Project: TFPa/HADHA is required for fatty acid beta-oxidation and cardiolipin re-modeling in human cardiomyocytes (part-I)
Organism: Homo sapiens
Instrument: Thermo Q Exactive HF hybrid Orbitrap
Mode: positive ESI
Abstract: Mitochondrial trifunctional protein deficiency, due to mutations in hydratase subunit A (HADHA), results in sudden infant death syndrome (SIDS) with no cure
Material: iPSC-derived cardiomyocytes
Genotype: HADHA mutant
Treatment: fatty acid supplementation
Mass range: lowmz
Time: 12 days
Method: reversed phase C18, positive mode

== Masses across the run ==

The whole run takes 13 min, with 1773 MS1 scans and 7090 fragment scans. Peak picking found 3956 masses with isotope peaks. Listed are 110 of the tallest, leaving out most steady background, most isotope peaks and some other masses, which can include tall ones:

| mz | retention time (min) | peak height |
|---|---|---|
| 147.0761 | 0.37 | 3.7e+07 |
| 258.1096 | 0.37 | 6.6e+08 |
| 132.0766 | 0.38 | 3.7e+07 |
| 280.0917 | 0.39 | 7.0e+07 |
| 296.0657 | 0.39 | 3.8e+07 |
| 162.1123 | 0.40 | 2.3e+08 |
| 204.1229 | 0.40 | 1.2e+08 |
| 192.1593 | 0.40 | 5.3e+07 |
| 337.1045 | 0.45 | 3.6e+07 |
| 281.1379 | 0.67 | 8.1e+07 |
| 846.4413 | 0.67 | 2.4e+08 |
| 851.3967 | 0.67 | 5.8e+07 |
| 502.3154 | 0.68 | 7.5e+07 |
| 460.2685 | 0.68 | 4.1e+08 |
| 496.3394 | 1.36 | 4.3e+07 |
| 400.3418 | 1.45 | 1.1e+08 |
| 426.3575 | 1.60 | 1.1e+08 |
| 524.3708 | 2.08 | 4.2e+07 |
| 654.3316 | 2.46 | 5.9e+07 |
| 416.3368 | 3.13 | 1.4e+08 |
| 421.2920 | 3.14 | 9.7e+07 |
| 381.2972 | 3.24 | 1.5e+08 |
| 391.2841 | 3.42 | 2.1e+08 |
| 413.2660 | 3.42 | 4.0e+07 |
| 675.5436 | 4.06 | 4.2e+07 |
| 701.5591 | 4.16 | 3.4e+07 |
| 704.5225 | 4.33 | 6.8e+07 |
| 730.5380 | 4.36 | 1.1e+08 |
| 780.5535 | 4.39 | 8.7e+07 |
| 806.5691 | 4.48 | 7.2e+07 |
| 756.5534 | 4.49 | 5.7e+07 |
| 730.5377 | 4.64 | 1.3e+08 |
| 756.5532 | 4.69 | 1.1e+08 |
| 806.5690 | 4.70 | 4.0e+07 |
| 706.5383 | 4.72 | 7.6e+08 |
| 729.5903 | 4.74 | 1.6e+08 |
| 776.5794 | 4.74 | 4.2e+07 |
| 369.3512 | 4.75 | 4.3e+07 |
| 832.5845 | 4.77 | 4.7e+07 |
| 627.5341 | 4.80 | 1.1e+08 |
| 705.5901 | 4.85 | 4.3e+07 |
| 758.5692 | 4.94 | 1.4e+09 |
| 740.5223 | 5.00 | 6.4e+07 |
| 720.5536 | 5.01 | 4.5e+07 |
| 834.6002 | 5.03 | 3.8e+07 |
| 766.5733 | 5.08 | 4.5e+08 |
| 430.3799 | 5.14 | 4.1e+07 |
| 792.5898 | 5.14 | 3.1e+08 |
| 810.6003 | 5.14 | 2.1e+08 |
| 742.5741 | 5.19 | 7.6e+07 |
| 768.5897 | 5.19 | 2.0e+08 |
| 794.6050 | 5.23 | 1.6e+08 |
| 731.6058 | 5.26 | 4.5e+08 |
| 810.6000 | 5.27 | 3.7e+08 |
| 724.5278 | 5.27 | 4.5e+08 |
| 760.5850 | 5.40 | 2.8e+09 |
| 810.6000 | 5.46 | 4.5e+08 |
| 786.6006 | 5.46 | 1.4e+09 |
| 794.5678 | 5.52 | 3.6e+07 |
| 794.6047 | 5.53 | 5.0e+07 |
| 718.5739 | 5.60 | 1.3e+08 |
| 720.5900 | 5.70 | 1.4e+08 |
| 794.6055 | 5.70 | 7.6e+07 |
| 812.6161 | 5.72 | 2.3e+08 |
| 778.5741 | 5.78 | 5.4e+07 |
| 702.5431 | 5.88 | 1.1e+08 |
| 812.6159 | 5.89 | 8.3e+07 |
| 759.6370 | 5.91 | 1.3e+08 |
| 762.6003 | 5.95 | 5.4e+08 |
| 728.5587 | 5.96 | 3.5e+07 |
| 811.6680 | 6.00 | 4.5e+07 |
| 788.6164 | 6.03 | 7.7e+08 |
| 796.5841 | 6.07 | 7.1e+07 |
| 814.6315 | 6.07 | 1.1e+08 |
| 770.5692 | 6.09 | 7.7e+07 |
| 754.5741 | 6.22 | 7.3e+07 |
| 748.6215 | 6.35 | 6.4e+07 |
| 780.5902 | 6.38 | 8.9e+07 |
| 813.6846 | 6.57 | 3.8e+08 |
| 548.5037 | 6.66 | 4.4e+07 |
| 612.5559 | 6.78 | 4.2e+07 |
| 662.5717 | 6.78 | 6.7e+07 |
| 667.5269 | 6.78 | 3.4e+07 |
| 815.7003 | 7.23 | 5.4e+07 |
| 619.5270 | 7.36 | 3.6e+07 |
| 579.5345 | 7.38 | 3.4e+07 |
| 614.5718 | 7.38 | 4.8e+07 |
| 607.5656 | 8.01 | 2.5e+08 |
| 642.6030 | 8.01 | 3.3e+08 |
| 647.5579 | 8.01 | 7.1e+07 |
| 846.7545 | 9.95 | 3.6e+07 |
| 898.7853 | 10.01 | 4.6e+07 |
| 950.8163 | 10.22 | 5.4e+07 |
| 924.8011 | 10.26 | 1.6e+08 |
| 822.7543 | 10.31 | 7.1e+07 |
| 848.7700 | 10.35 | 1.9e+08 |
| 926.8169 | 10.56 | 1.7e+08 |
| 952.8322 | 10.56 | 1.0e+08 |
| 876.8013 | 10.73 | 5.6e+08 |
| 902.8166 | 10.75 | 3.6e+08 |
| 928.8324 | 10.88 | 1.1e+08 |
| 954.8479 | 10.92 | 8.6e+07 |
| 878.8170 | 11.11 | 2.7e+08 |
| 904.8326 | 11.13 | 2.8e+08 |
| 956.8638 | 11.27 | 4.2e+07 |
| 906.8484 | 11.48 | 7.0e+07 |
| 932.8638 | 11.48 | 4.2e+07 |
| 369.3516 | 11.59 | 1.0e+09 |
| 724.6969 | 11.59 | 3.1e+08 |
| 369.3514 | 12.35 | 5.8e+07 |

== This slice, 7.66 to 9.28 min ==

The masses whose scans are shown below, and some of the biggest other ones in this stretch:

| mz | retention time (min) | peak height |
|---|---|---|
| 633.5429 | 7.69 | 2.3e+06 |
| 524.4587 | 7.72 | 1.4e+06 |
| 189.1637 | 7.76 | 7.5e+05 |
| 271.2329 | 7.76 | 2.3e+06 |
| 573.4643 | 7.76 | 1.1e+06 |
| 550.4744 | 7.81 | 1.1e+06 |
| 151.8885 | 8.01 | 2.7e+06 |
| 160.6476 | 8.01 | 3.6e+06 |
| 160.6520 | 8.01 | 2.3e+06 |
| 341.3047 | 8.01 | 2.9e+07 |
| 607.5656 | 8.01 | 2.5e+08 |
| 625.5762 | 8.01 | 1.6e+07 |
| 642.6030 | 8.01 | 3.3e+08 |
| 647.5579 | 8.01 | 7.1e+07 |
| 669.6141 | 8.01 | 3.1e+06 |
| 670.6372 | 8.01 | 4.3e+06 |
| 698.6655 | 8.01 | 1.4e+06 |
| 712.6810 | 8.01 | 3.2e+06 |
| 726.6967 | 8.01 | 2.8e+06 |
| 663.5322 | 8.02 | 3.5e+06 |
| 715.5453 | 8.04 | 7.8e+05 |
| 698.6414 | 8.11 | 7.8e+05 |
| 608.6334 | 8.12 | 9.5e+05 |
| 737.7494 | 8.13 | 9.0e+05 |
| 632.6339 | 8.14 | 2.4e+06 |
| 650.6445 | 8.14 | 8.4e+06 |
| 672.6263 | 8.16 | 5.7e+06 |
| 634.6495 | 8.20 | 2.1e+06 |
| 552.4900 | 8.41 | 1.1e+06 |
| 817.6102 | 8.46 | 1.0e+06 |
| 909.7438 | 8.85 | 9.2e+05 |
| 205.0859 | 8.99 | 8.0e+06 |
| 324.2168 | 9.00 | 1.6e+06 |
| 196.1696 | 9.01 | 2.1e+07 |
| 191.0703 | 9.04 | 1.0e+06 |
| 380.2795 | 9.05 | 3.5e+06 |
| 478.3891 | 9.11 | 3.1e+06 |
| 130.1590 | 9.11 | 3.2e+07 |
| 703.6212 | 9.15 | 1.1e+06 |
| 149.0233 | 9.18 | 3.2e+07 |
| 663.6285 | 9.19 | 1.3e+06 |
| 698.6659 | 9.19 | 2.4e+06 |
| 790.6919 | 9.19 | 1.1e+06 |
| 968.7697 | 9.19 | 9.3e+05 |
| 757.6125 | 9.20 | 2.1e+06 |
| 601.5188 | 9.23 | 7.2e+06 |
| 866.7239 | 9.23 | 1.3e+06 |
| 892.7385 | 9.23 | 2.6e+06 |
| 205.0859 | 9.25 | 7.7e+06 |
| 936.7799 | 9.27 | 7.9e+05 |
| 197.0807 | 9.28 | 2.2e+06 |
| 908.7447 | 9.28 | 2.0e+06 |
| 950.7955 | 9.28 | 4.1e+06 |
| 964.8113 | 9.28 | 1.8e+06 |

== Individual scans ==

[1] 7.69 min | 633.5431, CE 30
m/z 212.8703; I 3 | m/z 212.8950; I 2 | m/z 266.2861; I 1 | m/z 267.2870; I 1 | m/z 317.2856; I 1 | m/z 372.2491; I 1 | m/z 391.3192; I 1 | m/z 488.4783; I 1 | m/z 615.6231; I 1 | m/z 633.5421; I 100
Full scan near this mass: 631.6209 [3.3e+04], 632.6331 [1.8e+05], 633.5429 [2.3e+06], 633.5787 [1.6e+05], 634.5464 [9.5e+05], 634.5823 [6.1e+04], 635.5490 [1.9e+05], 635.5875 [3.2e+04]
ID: Formula: undetermined. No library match.

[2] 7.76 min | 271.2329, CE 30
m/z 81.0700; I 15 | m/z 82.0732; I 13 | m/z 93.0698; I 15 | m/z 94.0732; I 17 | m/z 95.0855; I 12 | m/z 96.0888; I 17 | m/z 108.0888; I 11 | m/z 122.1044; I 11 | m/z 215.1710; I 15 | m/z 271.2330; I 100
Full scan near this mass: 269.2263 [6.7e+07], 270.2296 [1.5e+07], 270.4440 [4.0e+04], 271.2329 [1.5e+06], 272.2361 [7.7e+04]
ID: Neutral losses: C4H8 to 215.1710. Formula: undetermined. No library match.

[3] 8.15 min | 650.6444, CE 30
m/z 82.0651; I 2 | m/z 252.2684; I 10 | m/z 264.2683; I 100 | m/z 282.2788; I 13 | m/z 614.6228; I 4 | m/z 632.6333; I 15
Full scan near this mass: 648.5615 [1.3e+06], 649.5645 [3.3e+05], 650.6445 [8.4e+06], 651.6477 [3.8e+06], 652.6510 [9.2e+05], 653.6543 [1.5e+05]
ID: Lipid: Cer 18:1;O2/24:0 (C42H83NO3, [M+H]+).
Peak assignments:
- m/z 632.6333 C42H82NO2+
- m/z 614.6228 C42H80NO+
- m/z 282.2788 C18H36NO+
- m/z 264.2683 C18H34N+
- m/z 252.2684 C17H34N+

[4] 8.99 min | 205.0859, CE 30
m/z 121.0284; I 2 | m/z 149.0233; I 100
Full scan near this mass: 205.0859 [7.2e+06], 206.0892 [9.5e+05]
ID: The ion is C12H13O3+. Confidence 0.99.
Peak assignments:
- m/z 149.0233 C8H5O3+

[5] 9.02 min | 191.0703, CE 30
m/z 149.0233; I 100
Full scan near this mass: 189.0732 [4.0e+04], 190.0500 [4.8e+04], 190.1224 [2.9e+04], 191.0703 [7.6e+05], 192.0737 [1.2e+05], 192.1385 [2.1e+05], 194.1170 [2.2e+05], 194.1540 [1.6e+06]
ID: The ion is C11H11O3+. Confidence 0.99.
Ranked candidates for C11H12O4 [M+H-H2O]+:
- 2-propoxycarbonylbenzoic acid, CCCOC(=O)c1ccccc1C(=O)O: 0.40
- something else: 0.60
Peak assignments:
- m/z 149.0233 C8H5O3+

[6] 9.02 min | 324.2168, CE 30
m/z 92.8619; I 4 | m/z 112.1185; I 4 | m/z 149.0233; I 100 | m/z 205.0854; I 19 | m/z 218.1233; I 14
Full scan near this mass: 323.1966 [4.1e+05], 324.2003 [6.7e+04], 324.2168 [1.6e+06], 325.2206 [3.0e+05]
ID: The ion is C18H30NO4+. Confidence 0.92.
Peak assignments:
- m/z 149.0233 C8H5O3+

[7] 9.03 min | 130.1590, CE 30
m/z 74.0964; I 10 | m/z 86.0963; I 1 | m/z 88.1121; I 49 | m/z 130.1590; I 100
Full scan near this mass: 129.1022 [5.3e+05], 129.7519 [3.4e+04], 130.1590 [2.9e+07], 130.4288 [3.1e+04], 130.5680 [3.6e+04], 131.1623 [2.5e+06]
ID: The ion is C8H20N+. Confidence 1.00.
Peak assignments:
- m/z 130.1590 precursor
- m/z 88.1121 C5H14N+
- m/z 74.0964 C4H12N+

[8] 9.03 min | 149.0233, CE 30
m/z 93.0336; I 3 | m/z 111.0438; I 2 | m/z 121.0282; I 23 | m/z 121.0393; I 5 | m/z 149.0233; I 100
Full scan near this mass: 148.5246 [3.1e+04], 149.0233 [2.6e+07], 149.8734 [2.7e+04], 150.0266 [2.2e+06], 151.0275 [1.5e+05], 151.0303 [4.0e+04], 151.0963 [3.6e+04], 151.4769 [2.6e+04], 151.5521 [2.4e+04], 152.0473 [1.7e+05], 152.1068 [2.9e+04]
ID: The ion is C8H5O3+. Confidence 1.00.
Peak assignments:
- m/z 149.0233 precursor
- m/z 121.0282 C7H5O2+
- m/z 93.0336 C6H5O+

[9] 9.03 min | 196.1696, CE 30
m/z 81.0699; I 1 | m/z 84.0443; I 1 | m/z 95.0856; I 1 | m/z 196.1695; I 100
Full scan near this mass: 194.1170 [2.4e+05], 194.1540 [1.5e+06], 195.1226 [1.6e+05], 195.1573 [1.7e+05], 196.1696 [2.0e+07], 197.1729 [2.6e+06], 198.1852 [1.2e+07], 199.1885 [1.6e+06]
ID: The ion is C12H22NO+. Confidence 1.00.
Peak assignments:
- m/z 196.1695 precursor
- m/z 95.0856 C7H11+
- m/z 84.0443 C4H6NO+
- m/z 81.0699 C6H9+

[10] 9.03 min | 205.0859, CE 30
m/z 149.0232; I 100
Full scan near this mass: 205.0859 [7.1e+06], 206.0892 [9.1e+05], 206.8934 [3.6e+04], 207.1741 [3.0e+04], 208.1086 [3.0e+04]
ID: The ion is C12H13O3+. Possibly formed in the source. Confidence 0.99.
Peak assignments:
- m/z 149.0232 C8H5O3+

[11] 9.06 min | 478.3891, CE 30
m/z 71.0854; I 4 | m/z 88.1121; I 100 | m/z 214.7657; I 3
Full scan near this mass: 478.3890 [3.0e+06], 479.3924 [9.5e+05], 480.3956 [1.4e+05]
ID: The ion is C29H52NO4+. Confidence 0.92.
Peak assignments:
- m/z 88.1121 C5H14N+

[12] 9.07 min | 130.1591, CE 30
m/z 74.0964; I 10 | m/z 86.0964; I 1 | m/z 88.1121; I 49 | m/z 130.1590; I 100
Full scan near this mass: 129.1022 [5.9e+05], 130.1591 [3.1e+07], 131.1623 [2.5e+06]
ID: The ion is C8H20N+. Confidence 1.00.
Peak assignments:
- m/z 130.1590 precursor
- m/z 88.1121 C5H14N+
- m/z 74.0964 C4H12N+

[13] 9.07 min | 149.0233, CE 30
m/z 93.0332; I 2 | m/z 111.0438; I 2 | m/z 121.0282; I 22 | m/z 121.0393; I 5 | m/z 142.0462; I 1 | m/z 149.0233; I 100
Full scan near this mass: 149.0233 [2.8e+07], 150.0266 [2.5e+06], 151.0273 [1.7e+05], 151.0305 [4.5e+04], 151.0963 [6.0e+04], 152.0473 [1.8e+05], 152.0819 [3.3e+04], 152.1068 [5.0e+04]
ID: The ion is C8H5O3+. Confidence 1.00.
Peak assignments:
- m/z 149.0233 precursor
- m/z 121.0282 C7H5O2+
- m/z 93.0332 C6H5O+

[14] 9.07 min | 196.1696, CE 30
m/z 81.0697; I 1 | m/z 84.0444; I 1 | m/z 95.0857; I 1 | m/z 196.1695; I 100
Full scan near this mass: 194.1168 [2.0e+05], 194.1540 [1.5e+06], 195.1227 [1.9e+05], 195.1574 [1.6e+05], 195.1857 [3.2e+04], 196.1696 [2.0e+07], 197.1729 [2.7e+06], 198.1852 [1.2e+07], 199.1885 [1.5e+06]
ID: The ion is C12H22NO+. Confidence 1.00.
Peak assignments:
- m/z 196.1695 precursor
- m/z 95.0857 C7H11+
- m/z 84.0444 C4H6NO+
- m/z 81.0697 C6H9+

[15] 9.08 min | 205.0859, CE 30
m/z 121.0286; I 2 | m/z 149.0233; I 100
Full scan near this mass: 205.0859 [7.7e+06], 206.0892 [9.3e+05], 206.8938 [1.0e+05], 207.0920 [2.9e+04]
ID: The ion is C12H13O3+. Possibly formed in the source. Confidence 1.00.
Peak assignments:
- m/z 149.0233 C8H5O3+

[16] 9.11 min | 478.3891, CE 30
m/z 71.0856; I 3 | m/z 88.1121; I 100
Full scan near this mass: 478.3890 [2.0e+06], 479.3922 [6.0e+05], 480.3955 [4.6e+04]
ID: The ion is C29H52NO4+. Confidence 0.93. Class: Steroids and steroid derivatives.
Peak assignments:
- m/z 88.1121 C5H14N+

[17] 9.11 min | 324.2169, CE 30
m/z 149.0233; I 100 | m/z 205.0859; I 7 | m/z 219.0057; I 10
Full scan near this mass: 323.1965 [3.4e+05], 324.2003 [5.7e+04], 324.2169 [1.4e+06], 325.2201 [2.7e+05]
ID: The ion is C18H30NO4+. Confidence 0.92. Class: Benzene and substituted derivatives.
Ranked candidates for C18H26O4 [M+NH4]+:
- Dipentyl phthalate, CCCCCOC(=O)c1ccccc1C(=O)OCCCCC: 0.10
- something else: 0.90
Peak assignments:
- m/z 149.0233 C8H5O3+

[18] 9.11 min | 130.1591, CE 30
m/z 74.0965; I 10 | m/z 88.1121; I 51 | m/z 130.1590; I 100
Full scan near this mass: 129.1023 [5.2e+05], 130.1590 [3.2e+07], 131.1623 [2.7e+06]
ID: The ion is C8H20N+. Confidence 1.00. Class: Organonitrogen compounds.
Peak assignments:
- m/z 130.1590 precursor
- m/z 88.1121 C5H14N+
- m/z 74.0965 C4H12N+

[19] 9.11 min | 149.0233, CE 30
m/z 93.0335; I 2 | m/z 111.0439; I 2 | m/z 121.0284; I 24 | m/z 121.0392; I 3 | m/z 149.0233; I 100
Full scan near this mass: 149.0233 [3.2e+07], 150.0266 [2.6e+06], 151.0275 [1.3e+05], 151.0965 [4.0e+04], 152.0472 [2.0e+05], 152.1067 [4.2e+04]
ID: The ion is C8H5O3+. Confidence 1.00.
Peak assignments:
- m/z 149.0233 precursor
- m/z 121.0284 C7H5O2+
- m/z 93.0335 C6H5O+

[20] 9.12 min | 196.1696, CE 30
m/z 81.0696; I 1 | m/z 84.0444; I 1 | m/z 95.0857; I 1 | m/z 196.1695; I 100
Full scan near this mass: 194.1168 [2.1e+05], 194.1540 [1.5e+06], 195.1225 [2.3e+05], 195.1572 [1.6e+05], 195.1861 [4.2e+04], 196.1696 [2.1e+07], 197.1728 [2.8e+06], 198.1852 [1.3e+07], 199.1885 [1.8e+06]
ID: The ion is C12H22NO+. Confidence 1.00.
Peak assignments:
- m/z 196.1695 precursor
- m/z 95.0857 C7H11+
- m/z 84.0444 C4H6NO+
- m/z 81.0696 C6H9+

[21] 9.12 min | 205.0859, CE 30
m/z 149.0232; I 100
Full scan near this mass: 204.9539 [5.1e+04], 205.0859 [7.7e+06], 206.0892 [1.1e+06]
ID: The ion is C12H13O3+. Possibly formed in the source. Confidence 1.00.
Peak assignments:
- m/z 149.0232 C8H5O3+

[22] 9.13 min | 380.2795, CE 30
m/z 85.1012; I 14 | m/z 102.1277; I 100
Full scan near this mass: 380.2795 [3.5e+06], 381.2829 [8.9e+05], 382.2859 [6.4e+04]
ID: The ion is C22H38NO4+. Confidence 0.91.
Peak assignments:
- m/z 102.1277 C6H16N+
- m/z 85.1012 C6H13+

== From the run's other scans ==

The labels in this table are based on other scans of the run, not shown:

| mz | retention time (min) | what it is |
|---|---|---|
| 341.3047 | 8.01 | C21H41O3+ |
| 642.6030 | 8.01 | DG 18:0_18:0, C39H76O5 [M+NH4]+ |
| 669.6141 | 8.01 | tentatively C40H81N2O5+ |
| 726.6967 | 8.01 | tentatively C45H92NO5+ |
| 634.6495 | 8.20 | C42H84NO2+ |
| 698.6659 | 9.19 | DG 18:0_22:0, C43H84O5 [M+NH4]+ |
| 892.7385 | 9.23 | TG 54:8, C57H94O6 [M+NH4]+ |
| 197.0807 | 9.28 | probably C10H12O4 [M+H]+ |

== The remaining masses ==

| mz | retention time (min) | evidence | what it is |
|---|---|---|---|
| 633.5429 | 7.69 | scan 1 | no label |
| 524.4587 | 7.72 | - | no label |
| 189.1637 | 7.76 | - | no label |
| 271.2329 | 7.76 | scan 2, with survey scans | probably an isotope peak of 269.2263 |
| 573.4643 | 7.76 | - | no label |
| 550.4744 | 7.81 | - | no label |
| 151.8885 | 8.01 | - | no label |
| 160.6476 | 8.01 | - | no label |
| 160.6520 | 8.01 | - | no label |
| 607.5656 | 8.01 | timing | probably [M+H-H2O]+ of the molecule that gives 642.6030 (DG 18:0_18:0) |
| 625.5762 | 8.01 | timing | probably [M+H]+ of the molecule that gives 642.6030 (DG 18:0_18:0) |
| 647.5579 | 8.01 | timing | probably [M+Na]+ of the molecule that gives 642.6030 (DG 18:0_18:0) |
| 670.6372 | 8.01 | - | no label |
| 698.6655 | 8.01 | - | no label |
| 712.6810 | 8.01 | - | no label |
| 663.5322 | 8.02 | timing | probably [M+K]+ of the molecule that gives 642.6030 (DG 18:0_18:0) |
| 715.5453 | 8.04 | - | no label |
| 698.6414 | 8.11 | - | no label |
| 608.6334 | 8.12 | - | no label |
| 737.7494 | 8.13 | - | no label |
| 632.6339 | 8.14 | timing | probably [M+H-H2O]+ of the molecule that gives 650.6445 (Cer 18:1;O2/24:0) |
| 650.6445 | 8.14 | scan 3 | Cer 18:1;O2/24:0, C42H83NO3 [M+H]+ |
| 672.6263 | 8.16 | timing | probably [M+Na]+ of the molecule that gives 650.6445 (Cer 18:1;O2/24:0) |
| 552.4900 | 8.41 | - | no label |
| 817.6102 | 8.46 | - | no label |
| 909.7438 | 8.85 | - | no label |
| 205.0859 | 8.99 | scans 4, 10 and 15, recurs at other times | C12H13O3+ (perhaps background, or a peak's tail) |
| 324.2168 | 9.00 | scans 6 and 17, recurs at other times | C18H30NO4+ (perhaps background, or a peak's tail) |
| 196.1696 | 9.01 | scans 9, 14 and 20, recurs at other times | C12H22NO+ (perhaps background, or a peak's tail) |
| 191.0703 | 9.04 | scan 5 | C11H11O3+ |
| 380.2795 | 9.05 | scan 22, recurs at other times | C22H38NO4+ (perhaps background, or a peak's tail) |
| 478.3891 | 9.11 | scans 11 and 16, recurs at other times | C29H52NO4+ (perhaps background, or a peak's tail) |
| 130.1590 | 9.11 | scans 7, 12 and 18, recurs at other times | C8H20N+ (perhaps background, or a peak's tail) |
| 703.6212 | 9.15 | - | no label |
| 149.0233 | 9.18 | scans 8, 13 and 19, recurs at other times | C8H5O3+ (perhaps background, or a peak's tail) |
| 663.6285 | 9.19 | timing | probably [M+H-H2O]+ of the molecule that gives 698.6659 (DG 18:0_22:0) |
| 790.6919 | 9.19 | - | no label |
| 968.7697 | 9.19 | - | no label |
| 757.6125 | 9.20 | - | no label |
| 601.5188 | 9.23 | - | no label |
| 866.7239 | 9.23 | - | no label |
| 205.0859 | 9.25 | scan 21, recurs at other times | C12H13O3+ (perhaps background, or a peak's tail) |
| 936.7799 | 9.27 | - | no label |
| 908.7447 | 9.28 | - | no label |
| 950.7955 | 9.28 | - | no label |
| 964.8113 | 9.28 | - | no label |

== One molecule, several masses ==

- At 8.01 min, 5 masses probably come from one molecule, DG 18:0_18:0 (C39H76O5): 642.6030 [M+NH4]+, 625.5762 [M+H]+, 647.5579 [M+Na]+, 663.5322 [M+K]+ and 607.5656 [M+H-H2O]+.
- At 8.14 min, 3 masses probably come from one molecule, Cer 18:1;O2/24:0 (C42H83NO3): 650.6445 [M+H]+, 672.6263 [M+Na]+ and 632.6339 [M+H-H2O]+.
- At 9.19 min, 2 masses probably come from one molecule, DG 18:0_22:0 (C43H84O5): 698.6659 [M+NH4]+ and 663.6285 [M+H-H2O]+.